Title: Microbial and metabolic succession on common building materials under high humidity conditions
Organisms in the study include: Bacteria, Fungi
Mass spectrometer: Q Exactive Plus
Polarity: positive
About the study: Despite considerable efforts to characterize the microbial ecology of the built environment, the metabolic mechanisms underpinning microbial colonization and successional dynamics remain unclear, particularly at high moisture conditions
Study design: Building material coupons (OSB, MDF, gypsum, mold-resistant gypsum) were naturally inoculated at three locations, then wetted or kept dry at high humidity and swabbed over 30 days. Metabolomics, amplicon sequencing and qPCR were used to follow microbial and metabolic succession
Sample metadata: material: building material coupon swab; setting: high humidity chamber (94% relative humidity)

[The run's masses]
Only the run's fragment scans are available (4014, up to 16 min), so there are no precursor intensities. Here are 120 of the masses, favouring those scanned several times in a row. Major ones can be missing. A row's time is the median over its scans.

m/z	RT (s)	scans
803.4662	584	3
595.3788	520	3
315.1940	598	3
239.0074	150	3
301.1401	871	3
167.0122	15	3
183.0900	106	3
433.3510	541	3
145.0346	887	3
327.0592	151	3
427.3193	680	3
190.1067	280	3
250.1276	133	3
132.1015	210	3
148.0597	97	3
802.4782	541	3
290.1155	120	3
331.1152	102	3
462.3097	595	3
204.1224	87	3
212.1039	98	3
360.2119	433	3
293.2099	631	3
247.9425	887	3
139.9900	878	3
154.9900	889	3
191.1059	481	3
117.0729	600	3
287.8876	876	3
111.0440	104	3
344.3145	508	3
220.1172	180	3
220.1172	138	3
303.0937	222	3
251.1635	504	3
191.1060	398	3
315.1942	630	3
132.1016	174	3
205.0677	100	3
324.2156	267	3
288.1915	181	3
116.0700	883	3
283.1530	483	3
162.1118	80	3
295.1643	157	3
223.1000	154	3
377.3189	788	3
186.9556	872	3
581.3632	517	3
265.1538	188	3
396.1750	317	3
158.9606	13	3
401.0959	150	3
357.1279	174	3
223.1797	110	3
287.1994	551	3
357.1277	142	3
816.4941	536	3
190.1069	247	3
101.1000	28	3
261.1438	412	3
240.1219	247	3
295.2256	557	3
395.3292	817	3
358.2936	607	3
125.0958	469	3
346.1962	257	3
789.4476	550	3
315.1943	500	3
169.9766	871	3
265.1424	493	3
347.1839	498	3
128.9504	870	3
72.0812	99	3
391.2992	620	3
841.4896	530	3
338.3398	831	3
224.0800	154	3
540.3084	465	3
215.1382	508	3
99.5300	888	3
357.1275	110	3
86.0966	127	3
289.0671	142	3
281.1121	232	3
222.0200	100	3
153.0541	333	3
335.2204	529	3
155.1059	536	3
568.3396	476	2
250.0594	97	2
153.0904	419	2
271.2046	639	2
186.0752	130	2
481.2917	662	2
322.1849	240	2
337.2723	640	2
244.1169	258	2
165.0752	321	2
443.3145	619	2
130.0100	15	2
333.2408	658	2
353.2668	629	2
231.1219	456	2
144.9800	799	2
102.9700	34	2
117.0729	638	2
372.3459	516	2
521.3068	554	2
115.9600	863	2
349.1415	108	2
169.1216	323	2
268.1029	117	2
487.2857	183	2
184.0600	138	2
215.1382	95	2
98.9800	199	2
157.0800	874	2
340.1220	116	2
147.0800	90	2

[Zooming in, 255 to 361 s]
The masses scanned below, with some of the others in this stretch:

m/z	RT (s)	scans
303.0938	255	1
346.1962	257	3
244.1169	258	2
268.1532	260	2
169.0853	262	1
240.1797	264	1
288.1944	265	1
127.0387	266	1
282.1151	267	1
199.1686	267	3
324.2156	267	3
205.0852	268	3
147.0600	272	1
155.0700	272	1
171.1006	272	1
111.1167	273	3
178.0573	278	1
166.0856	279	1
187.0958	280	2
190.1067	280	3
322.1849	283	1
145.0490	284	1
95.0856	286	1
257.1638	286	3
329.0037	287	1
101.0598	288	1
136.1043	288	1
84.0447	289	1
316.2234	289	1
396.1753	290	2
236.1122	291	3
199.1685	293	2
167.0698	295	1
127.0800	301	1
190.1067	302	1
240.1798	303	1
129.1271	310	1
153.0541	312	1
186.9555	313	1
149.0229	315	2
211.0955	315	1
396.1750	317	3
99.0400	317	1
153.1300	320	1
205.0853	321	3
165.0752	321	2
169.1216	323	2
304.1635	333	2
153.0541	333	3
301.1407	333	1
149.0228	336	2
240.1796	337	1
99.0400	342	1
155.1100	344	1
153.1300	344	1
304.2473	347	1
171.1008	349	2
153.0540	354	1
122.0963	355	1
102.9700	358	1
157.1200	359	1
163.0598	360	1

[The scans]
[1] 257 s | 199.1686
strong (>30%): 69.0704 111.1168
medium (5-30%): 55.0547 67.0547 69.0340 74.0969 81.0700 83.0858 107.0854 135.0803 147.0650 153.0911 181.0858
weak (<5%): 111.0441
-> C12H23O2+; most likely C12H22O2 as [M+H]+. No structure assigned. Estimated probability 0.87.
Peak assignments: 111.1168 C8H15+ (C4H8O2 lost) | 107.0854 C8H11+ | 83.0858 C6H11+ | 81.0700 C6H9+ | 69.0704 C5H9+ | 69.0340 C4H5O+ | 67.0547 C5H7+ | 55.0547 C4H7+

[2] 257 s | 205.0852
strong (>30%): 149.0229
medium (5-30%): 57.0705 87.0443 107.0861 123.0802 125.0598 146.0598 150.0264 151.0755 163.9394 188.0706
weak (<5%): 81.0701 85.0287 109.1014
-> [M+H-H2O]+ of C12H14O4; best candidate, uncertain: Monobutyl phthalate, CCCCOC(=O)c1ccccc1C(=O)O. Estimated probability 0.63.
Peak assignments: 151.0755 C9H11O2+ (C3H2O lost) | 149.0229 C8H5O3+ (C4H8 lost) | 125.0598 C7H9O2+ (C5H4O lost) | 123.0802 C8H11O+ (C4H2O2 lost) | 107.0861 C8H11+ (C4H2O3 lost) | 87.0443 C4H7O2+ | 57.0705 C4H9+
Chance of each structure for C12H14O4 [M+H-H2O]+: Monobutyl phthalate, CCCCOC(=O)c1ccccc1C(=O)O 63% | something else 37%

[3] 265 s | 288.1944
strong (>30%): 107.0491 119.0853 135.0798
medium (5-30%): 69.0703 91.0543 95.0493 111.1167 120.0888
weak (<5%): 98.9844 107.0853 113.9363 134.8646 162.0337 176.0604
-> Ion formula C18H26NO2+; adduct and structure open. Estimated probability 1.00. Likely class: Benzene and substituted derivatives.
Peak assignments: 135.0798 C9H11O+ | 119.0853 C9H11+ | 111.1167 C8H15+ | 107.0491 C7H7O+ | 95.0493 C6H7O+ | 91.0543 C7H7+ | 69.0703 C5H9+

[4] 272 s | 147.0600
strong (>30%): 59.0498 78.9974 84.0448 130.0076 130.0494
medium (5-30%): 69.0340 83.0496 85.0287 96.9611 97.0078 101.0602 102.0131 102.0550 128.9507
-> Precursor loses C5H8 to 78.9974. By mass alone: 84.0448 C4H6NO+, 83.0496 C5H7O+, 69.0340 C4H5O+. Often a marker: 84.0448 (glutamate or glutamine fragment); isomers are possible.

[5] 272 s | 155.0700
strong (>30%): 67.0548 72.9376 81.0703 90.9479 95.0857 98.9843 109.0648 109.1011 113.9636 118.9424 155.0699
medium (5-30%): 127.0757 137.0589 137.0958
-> Ion formula C8H11O3+; adduct and structure open. This scan alone may not settle the call. Some main peaks are unassigned, so the spectrum may be mixed.

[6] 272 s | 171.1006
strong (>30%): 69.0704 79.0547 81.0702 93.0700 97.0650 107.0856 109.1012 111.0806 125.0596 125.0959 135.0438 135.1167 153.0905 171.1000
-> C9H15O3+; most likely C9H14O3 as [M+H]+. No structure assigned. Estimated probability 0.96.
Peak assignments: 171.1000 C9H15O3+ (precursor) | 153.0905 C9H13O2+ (H2O lost) | 125.0959 C8H13O+ (CH2O2 lost) | 125.0596 C7H9O2+ (C2H6O lost) | 111.0806 C7H11O+ (C2H4O2 lost) | 109.1012 C8H13+ (CH2O3 lost) | 107.0856 C8H11+ (CH2O2 + H2O lost) | 97.0650 C6H9O+ (C3H6O2 lost) | 93.0700 C7H9+ (C2H6O3 lost) | 81.0702 C6H9+ (C3H6O3 lost) | 79.0547 C6H7+ (C3H8O3 lost) | 69.0704 C5H9+
Chance of each structure for C9H14O3 [M+H]+: 4-hydroxybut-2-enyl 2-methylbut-2-enoate, CC=C(C)C(=O)OCC=CCO 19% | Myrotheciumone A, CC1C2CC(=O)OC2CC1(C)O 5% | something else 76%

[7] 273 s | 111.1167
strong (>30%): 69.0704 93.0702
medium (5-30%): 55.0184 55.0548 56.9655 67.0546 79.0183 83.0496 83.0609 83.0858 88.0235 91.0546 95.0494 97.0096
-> Ion formula C8H15+; adduct and structure open. May be an in-source fragment. Estimated probability 1.00.
Peak assignments: 83.0858 C6H11+ (C2H4 lost) | 69.0704 C5H9+ (C3H6 lost) | 67.0546 C5H7+ (C3H8 lost) | 55.0548 C4H7+ (C4H8 lost)

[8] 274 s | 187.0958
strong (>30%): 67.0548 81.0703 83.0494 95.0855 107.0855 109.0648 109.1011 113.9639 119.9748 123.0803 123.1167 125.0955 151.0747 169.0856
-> Ion formula C9H15O4+; adduct and structure open. Estimated probability 0.99.
Peak assignments: 169.0856 C9H13O3+ (H2O lost) | 151.0747 C9H11O2+ (2 H2O lost) | 125.0955 C8H13O+ (CH2O3 lost) | 123.0803 C8H11O+ (CH2O2 + H2O lost) | 109.1011 C8H13+ (CH2O4 lost) | 109.0648 C7H9O+ (C2H6O3 lost) | 107.0855 C8H11+ (CH4O4 lost) | 95.0855 C7H11+ (C2H4O4 lost) | 83.0494 C5H7O+ | 81.0703 C6H9+ | 67.0548 C5H7+

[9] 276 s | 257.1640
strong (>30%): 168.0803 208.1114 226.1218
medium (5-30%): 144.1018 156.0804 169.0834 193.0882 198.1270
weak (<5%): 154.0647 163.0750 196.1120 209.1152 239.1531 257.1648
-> [M+H]+, C16H20N2O, CNC1Cc2c[nH]c3cccc(c23)C1C=C(C)CO, Chanoclavine-I [level 2] Stereochemistry is not determined. Class: Alkaloids and derivatives > Ergoline and derivatives.
Peak assignments: 257.1648 C16H21N2O+ (precursor) | 239.1531 C16H19N2+ (H2O lost) | 226.1218 C15H16NO+ (CH5N lost) | 208.1114 C15H14N+ | 198.1270 C14H16N+ (C2H5NO lost) | 196.1120 C14H14N+ (C2H7NO lost) | 168.0803 C12H10N+ (C4H11NO lost) | 156.0804 C11H10N+ | 154.0647 C11H8N+

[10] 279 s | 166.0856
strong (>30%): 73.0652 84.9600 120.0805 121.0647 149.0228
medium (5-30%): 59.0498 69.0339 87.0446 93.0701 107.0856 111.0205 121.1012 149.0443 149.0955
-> [M+H]+ of C9H11NO2, probably Phenylalanine, NC(Cc1ccccc1)C(=O)O. Estimated probability 0.81.
Peak assignments: 121.0647 C8H9O+ (CH3NO lost) | 120.0805 C8H10N+ phenylalanine immonium | 107.0856 C8H11+ (CHNO2 lost) | 93.0701 C7H9+ (*Cc1ccccc1) | 87.0446 C4H7O2+ (C5H5N lost) | 73.0652 C4H9O+ (C5H3NO lost) | 69.0339 C4H5O+ (C5H7NO lost) | 59.0498 C3H7O+
Chance of each structure for C9H11NO2 [M+H]+: Phenylalanine, NC(Cc1ccccc1)C(=O)O 81% | something else 19%

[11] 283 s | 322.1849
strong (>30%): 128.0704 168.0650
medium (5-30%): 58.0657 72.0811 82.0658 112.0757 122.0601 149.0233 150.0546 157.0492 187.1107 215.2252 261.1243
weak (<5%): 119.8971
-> By mass alone: 128.0704 C6H10NO2+, 122.0601 C7H8NO+, 112.0757 C6H10NO+, 72.0811 C4H10N+, 58.0657 C3H8N+.

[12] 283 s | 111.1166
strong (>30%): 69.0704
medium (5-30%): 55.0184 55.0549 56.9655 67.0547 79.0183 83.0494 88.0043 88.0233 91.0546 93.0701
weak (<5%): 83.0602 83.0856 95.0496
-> Ion formula C8H15+; adduct and structure open. May be an in-source fragment. Estimated probability 1.00.
Peak assignments: 83.0856 C6H11+ (C2H4 lost) | 69.0704 C5H9+ (C3H6 lost) | 67.0547 C5H7+ (C3H8 lost) | 55.0549 C4H7+ (C4H8 lost)

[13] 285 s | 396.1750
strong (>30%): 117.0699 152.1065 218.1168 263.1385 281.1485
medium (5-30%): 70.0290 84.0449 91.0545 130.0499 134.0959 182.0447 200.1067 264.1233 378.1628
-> C18H26N3O7+; most likely C18H25N3O7 as [M+H]+. No structure assigned. Estimated probability 0.92.
Peak assignments: 281.1485 C14H21N2O4+ | 264.1233 C14H18NO4+ | 263.1385 C14H19N2O3+ | 218.1168 C13H16NO2+ | 200.1067 C13H14NO+ | 182.0447 C8H8NO4+ | 152.1065 C9H14NO+ | 134.0959 C9H12N+ | 130.0499 C5H8NO3+ | 117.0699 C9H9+ | 91.0545 C7H7+ | 84.0449 C4H6NO+ | 70.0290 C3H4NO+

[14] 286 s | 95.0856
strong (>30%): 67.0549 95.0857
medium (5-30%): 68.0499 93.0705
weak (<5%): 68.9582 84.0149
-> Ion formula C7H11+; adduct and structure open. Estimated probability 0.99.
Peak assignments: 95.0857 C7H11+ (precursor) | 67.0549 C5H7+ (C2H4 lost)

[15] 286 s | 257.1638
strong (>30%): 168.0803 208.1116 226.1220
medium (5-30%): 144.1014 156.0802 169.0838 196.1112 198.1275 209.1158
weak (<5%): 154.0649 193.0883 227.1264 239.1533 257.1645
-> Level 2: Chanoclavine-I | C16H20N2O | [M+H]+ | CNC1Cc2c[nH]c3cccc(c23)C1C=C(C)CO A positional isomer or stereoisomer could give the same spectrum. (Ergoline and derivatives).
Peak assignments: 257.1645 C16H21N2O+ (precursor) | 239.1533 C16H19N2+ (H2O lost) | 226.1220 C15H16NO+ (CH5N lost) | 208.1116 C15H14N+ | 198.1275 C14H16N+ (C2H5NO lost) | 196.1112 C14H14N+ (C2H7NO lost) | 168.0803 C12H10N+ (C4H11NO lost) | 156.0802 C11H10N+ | 154.0649 C11H8N+

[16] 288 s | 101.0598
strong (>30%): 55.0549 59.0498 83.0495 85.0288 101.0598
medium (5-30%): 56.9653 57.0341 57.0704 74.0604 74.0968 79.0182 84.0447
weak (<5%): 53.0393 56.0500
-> C5H9O2+; most likely C5H8O2 as [M+H]+. No structure assigned. Estimated probability 0.99.
Peak assignments: 101.0598 C5H9O2+ (precursor) | 85.0288 C4H5O2+ (CH4 lost) | 83.0495 C5H7O+ (H2O lost) | 59.0498 C3H7O+ (C2H2O lost) | 57.0704 C4H9+ (CO2 lost) | 57.0341 C3H5O+ (C2H4O lost) | 55.0549 C4H7+ (CH2O2 lost) | 53.0393 C4H5+ (CH4O2 lost)
Chance of each structure for C5H8O2 [M+H]+: Acetylacetone, CC(=O)CC(C)=O 19% | 4-Oxopentanal, CC(=O)CCC=O 10% | Glutaraldehyde, O=CCCCC=O 9% | something else 62%

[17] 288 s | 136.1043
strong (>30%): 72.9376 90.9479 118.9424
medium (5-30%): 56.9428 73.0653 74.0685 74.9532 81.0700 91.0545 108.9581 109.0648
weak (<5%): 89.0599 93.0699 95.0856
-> Ion formula C6H15O3+; adduct and structure open. What was isolated is the M+1 isotope of that ion.

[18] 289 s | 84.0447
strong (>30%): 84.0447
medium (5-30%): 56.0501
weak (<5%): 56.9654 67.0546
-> Best ion formula, uncertain: C4H6NO+. Estimated probability 0.77.
Peak assignments: 84.0447 C4H6NO+ (precursor) | 56.0501 C3H6N+ (CO lost)

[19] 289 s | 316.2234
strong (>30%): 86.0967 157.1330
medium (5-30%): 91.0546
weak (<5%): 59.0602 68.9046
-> By mass alone: 91.0546 C7H7+, 86.0967 C5H12N+. Often a marker: 86.0967 (leucine or isoleucine immonium); isomers are possible.

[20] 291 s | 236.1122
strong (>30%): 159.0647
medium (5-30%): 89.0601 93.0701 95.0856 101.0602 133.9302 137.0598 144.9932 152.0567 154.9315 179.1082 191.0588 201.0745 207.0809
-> Ion formula C9H18NO6+; adduct and structure open. Estimated probability 0.93.
Peak assignments: 201.0745 C9H13O5+ (H2O + NH3 lost) | 159.0647 C7H11O4+ (C2H7NO2 lost) | 137.0598 C8H9O2+ | 101.0602 C5H9O2+ | 95.0856 C7H11+ | 93.0701 C7H9+ | 89.0601 C4H9O2+
Chance of each structure for C9H14O6 [M+NH4]+: triacetin, CC(=O)OCC(COC(C)=O)OC(C)=O 39% | something else 61%

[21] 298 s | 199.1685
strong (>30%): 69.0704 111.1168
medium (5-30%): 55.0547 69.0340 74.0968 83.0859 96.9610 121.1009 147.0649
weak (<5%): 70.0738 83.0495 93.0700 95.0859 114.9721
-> Ion formula C12H23O2+; adduct and structure open. Estimated probability 1.00.
Peak assignments: 121.1009 C9H13+ | 111.1168 C8H15+ (C4H8O2 lost) | 95.0859 C7H11+ | 93.0700 C7H9+ | 83.0859 C6H11+ | 83.0495 C5H7O+ | 69.0704 C5H9+ | 69.0340 C4H5O+ | 55.0547 C4H7+

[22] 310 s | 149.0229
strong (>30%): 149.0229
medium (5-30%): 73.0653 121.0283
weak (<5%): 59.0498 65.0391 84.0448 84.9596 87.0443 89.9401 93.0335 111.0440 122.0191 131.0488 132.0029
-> Ion formula C8H5O3+; adduct and structure open. Estimated probability 1.00.
Peak assignments: 149.0229 C8H5O3+ (precursor) | 121.0283 C7H5O2+ (CO lost) | 93.0335 C6H5O+ (C2O2 lost) | 65.0391 C5H5+ (C3O3 lost)

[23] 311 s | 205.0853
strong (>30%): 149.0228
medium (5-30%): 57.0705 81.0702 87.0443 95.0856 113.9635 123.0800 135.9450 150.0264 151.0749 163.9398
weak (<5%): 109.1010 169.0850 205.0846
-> Ion formula C12H13O3+; adduct and structure open. Estimated probability 1.00.
Peak assignments: 205.0846 C12H13O3+ (precursor) | 151.0749 C9H11O2+ (C3H2O lost) | 149.0228 C8H5O3+ (C4H8 lost) | 123.0800 C8H11O+ (C4H2O2 lost) | 87.0443 C4H7O2+ | 81.0702 C6H9+ | 57.0705 C4H9+

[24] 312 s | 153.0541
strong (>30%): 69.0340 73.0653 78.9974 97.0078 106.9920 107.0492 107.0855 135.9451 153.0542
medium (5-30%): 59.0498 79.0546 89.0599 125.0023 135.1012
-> C8H9O3+; most likely C8H8O3 as [M+H]+. No structure assigned.

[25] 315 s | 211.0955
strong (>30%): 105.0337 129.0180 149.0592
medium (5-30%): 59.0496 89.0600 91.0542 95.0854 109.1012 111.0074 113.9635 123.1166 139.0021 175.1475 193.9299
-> Tentatively 2-(2-Hydroxyethoxy)ethyl benzoate, O=C(OCCOCCO)c1ccccc1 or a related isomer (C11H14O4, [M+H]+). Estimated probability 0.50.
Peak assignments: 149.0592 C9H9O2+ (C2H6O2 lost) | 129.0180 C5H5O4+ (C6H10 lost) | 123.1166 C9H15+ (C2O4 lost) | 111.0074 C5H3O3+ | 109.1012 C8H13+ | 105.0337 C7H5O+ | 95.0854 C7H11+ | 91.0542 C7H7+ | 89.0600 C4H9O2+ | 59.0496 C3H7O+
Chance of each structure for C11H14O4 [M+H]+: 2-(2-Hydroxyethoxy)ethyl benzoate, O=C(OCCOCCO)c1ccccc1 22% | something else 78%

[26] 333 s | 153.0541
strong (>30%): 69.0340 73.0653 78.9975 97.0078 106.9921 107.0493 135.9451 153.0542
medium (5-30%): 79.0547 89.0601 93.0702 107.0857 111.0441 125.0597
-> C8H9O3+; most likely C8H8O3 as [M+H]+. No structure assigned.

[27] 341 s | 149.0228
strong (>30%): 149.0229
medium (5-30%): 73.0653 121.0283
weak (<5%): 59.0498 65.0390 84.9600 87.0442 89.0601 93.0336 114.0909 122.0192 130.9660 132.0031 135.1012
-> Ion formula C8H5O3+; adduct and structure open. May be an in-source fragment. Estimated probability 1.00.
Peak assignments: 149.0229 C8H5O3+ (precursor) | 121.0283 C7H5O2+ (CO lost) | 93.0336 C6H5O+ (C2O2 lost) | 65.0390 C5H5+ (C3O3 lost)

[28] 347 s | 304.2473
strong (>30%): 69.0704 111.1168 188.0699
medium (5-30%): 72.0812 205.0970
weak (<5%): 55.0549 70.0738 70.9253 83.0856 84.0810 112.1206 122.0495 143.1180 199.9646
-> Ion formula C16H34NO4+; adduct and structure open. Estimated probability 1.00.
Peak assignments: 111.1168 C8H15+ | 69.0704 C5H9+

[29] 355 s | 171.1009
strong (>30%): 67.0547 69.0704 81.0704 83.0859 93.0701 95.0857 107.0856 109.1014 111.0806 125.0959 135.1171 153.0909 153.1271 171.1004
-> C9H15O3+; most likely C9H14O3 as [M+H]+. No structure assigned. Estimated probability 0.96.
Peak assignments: 171.1004 C9H15O3+ (precursor) | 153.0909 C9H13O2+ (H2O lost) | 125.0959 C8H13O+ (CH2O2 lost) | 111.0806 C7H11O+ (C2H4O2 lost) | 109.1014 C8H13+ (CH2O3 lost) | 107.0856 C8H11+ (CH2O2 + H2O lost) | 95.0857 C7H11+ (C2H4O3 lost) | 93.0701 C7H9+ (C2H6O3 lost) | 83.0859 C6H11+ (C3H4O3 lost) | 81.0704 C6H9+ (C3H6O3 lost) | 69.0704 C5H9+ | 67.0547 C5H7+
Chance of each structure for C9H14O3 [M+H]+: 4-hydroxybut-2-enyl 2-methylbut-2-enoate, CC=C(C)C(=O)OCC=CCO 19% | Myrotheciumone A, CC1C2CC(=O)OC2CC1(C)O 5% | something else 76%

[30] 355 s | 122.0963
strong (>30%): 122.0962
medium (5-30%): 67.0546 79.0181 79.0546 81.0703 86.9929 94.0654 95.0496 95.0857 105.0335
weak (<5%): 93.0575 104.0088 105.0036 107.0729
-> Ion formula C8H12N+; adduct and structure open. Estimated probability 0.93.
Peak assignments: 122.0962 C8H12N+ (precursor) | 95.0857 C7H11+ (HCN lost) | 94.0654 C6H8N+ (C2H4 lost) | 93.0575 C6H7N+• | 81.0703 C6H9+ (C2H3N lost) | 79.0546 C6H7+ (C2H5N lost) | 67.0546 C5H7+ (C3H5N lost)

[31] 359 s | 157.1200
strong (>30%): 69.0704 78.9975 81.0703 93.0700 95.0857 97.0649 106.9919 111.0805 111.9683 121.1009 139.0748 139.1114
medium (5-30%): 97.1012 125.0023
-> Ion formula C9H17O2+; adduct and structure open. Estimated probability 0.92.
Peak assignments: 139.1114 C9H15O+ (H2O lost) | 121.1009 C9H13+ (2 H2O lost) | 111.0805 C7H11O+ (C2H6O lost) | 97.1012 C7H13+ (C2H4O2 lost) | 97.0649 C6H9O+ (C3H8O lost) | 95.0857 C7H11+ (C2H6O2 lost) | 93.0700 C7H9+ | 81.0703 C6H9+ (C3H8O2 lost) | 69.0704 C5H9+ (C4H8O2 lost)

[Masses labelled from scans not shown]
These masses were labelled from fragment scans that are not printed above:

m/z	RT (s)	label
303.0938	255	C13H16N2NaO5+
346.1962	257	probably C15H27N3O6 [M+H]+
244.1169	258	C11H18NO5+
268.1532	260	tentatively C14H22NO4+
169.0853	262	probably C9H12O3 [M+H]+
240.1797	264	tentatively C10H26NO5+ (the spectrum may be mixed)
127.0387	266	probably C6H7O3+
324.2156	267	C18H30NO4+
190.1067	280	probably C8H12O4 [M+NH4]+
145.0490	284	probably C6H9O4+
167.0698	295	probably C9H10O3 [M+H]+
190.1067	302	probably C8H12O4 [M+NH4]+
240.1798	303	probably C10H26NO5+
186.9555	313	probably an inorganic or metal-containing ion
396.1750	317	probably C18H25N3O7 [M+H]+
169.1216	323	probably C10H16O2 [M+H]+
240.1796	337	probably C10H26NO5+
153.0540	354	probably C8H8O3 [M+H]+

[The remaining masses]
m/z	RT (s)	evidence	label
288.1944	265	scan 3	C18H26NO2+
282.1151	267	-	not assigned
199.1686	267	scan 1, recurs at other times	probably C12H22O2 [M+H]+ (perhaps background, or a peak's tail)
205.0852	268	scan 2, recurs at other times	tentatively Monobutyl phthalate, C12H14O4 [M+H-H2O]+, usually a lab contaminant (perhaps background, or a peak's tail)
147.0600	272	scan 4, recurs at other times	not assigned (perhaps background, or a peak's tail)
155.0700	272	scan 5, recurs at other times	probably C8H11O3+ (the spectrum may be mixed) (perhaps background, or a peak's tail)
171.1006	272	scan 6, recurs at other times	probably C9H14O3 [M+H]+ (perhaps background, or a peak's tail)
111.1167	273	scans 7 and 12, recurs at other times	C8H15+ (perhaps background, or a peak's tail)
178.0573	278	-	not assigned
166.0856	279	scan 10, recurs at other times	likely Phenylalanine, C9H11NO2 [M+H]+ (perhaps background, or a peak's tail)
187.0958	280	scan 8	C9H15O4+
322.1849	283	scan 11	not assigned
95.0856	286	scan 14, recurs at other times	C7H11+ (perhaps background, or a peak's tail)
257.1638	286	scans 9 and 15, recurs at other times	putatively Chanoclavine-I, C16H20N2O [M+H]+ (perhaps background, or a peak's tail)
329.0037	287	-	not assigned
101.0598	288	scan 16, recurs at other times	probably C5H8O2 [M+H]+ (perhaps background, or a peak's tail)
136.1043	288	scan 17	perhaps an isotope peak of C6H15O3+
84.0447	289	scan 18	tentatively C4H6NO+
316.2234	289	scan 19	not assigned
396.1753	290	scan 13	probably C18H25N3O7 [M+H]+
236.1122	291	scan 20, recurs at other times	C9H18NO6+ (perhaps background, or a peak's tail)
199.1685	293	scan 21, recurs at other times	C12H23O2+ (perhaps background, or a peak's tail)
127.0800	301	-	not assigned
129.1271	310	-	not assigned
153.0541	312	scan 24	probably C8H8O3 [M+H]+
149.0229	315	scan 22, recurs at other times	C8H5O3+ (perhaps background, or a peak's tail)
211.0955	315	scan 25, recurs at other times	tentatively 2-(2-Hydroxyethoxy)ethyl benzoate or an isomer, C11H14O4 [M+H]+, usually a lab contaminant (perhaps background, or a peak's tail)
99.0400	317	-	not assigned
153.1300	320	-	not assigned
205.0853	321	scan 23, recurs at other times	C12H13O3+ (perhaps background, or a peak's tail)
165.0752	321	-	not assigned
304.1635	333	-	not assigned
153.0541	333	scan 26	probably C8H8O3 [M+H]+
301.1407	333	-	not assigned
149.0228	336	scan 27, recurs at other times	C8H5O3+ (perhaps background, or a peak's tail)
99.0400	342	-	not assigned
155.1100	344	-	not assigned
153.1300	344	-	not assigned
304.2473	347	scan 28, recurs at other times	C16H34NO4+ (perhaps background, or a peak's tail)
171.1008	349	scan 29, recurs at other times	probably C9H14O3 [M+H]+ (perhaps background, or a peak's tail)
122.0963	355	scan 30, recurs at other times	C8H12N+ (perhaps background, or a peak's tail)
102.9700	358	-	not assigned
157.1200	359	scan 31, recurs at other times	C9H17O2+ (perhaps background, or a peak's tail)
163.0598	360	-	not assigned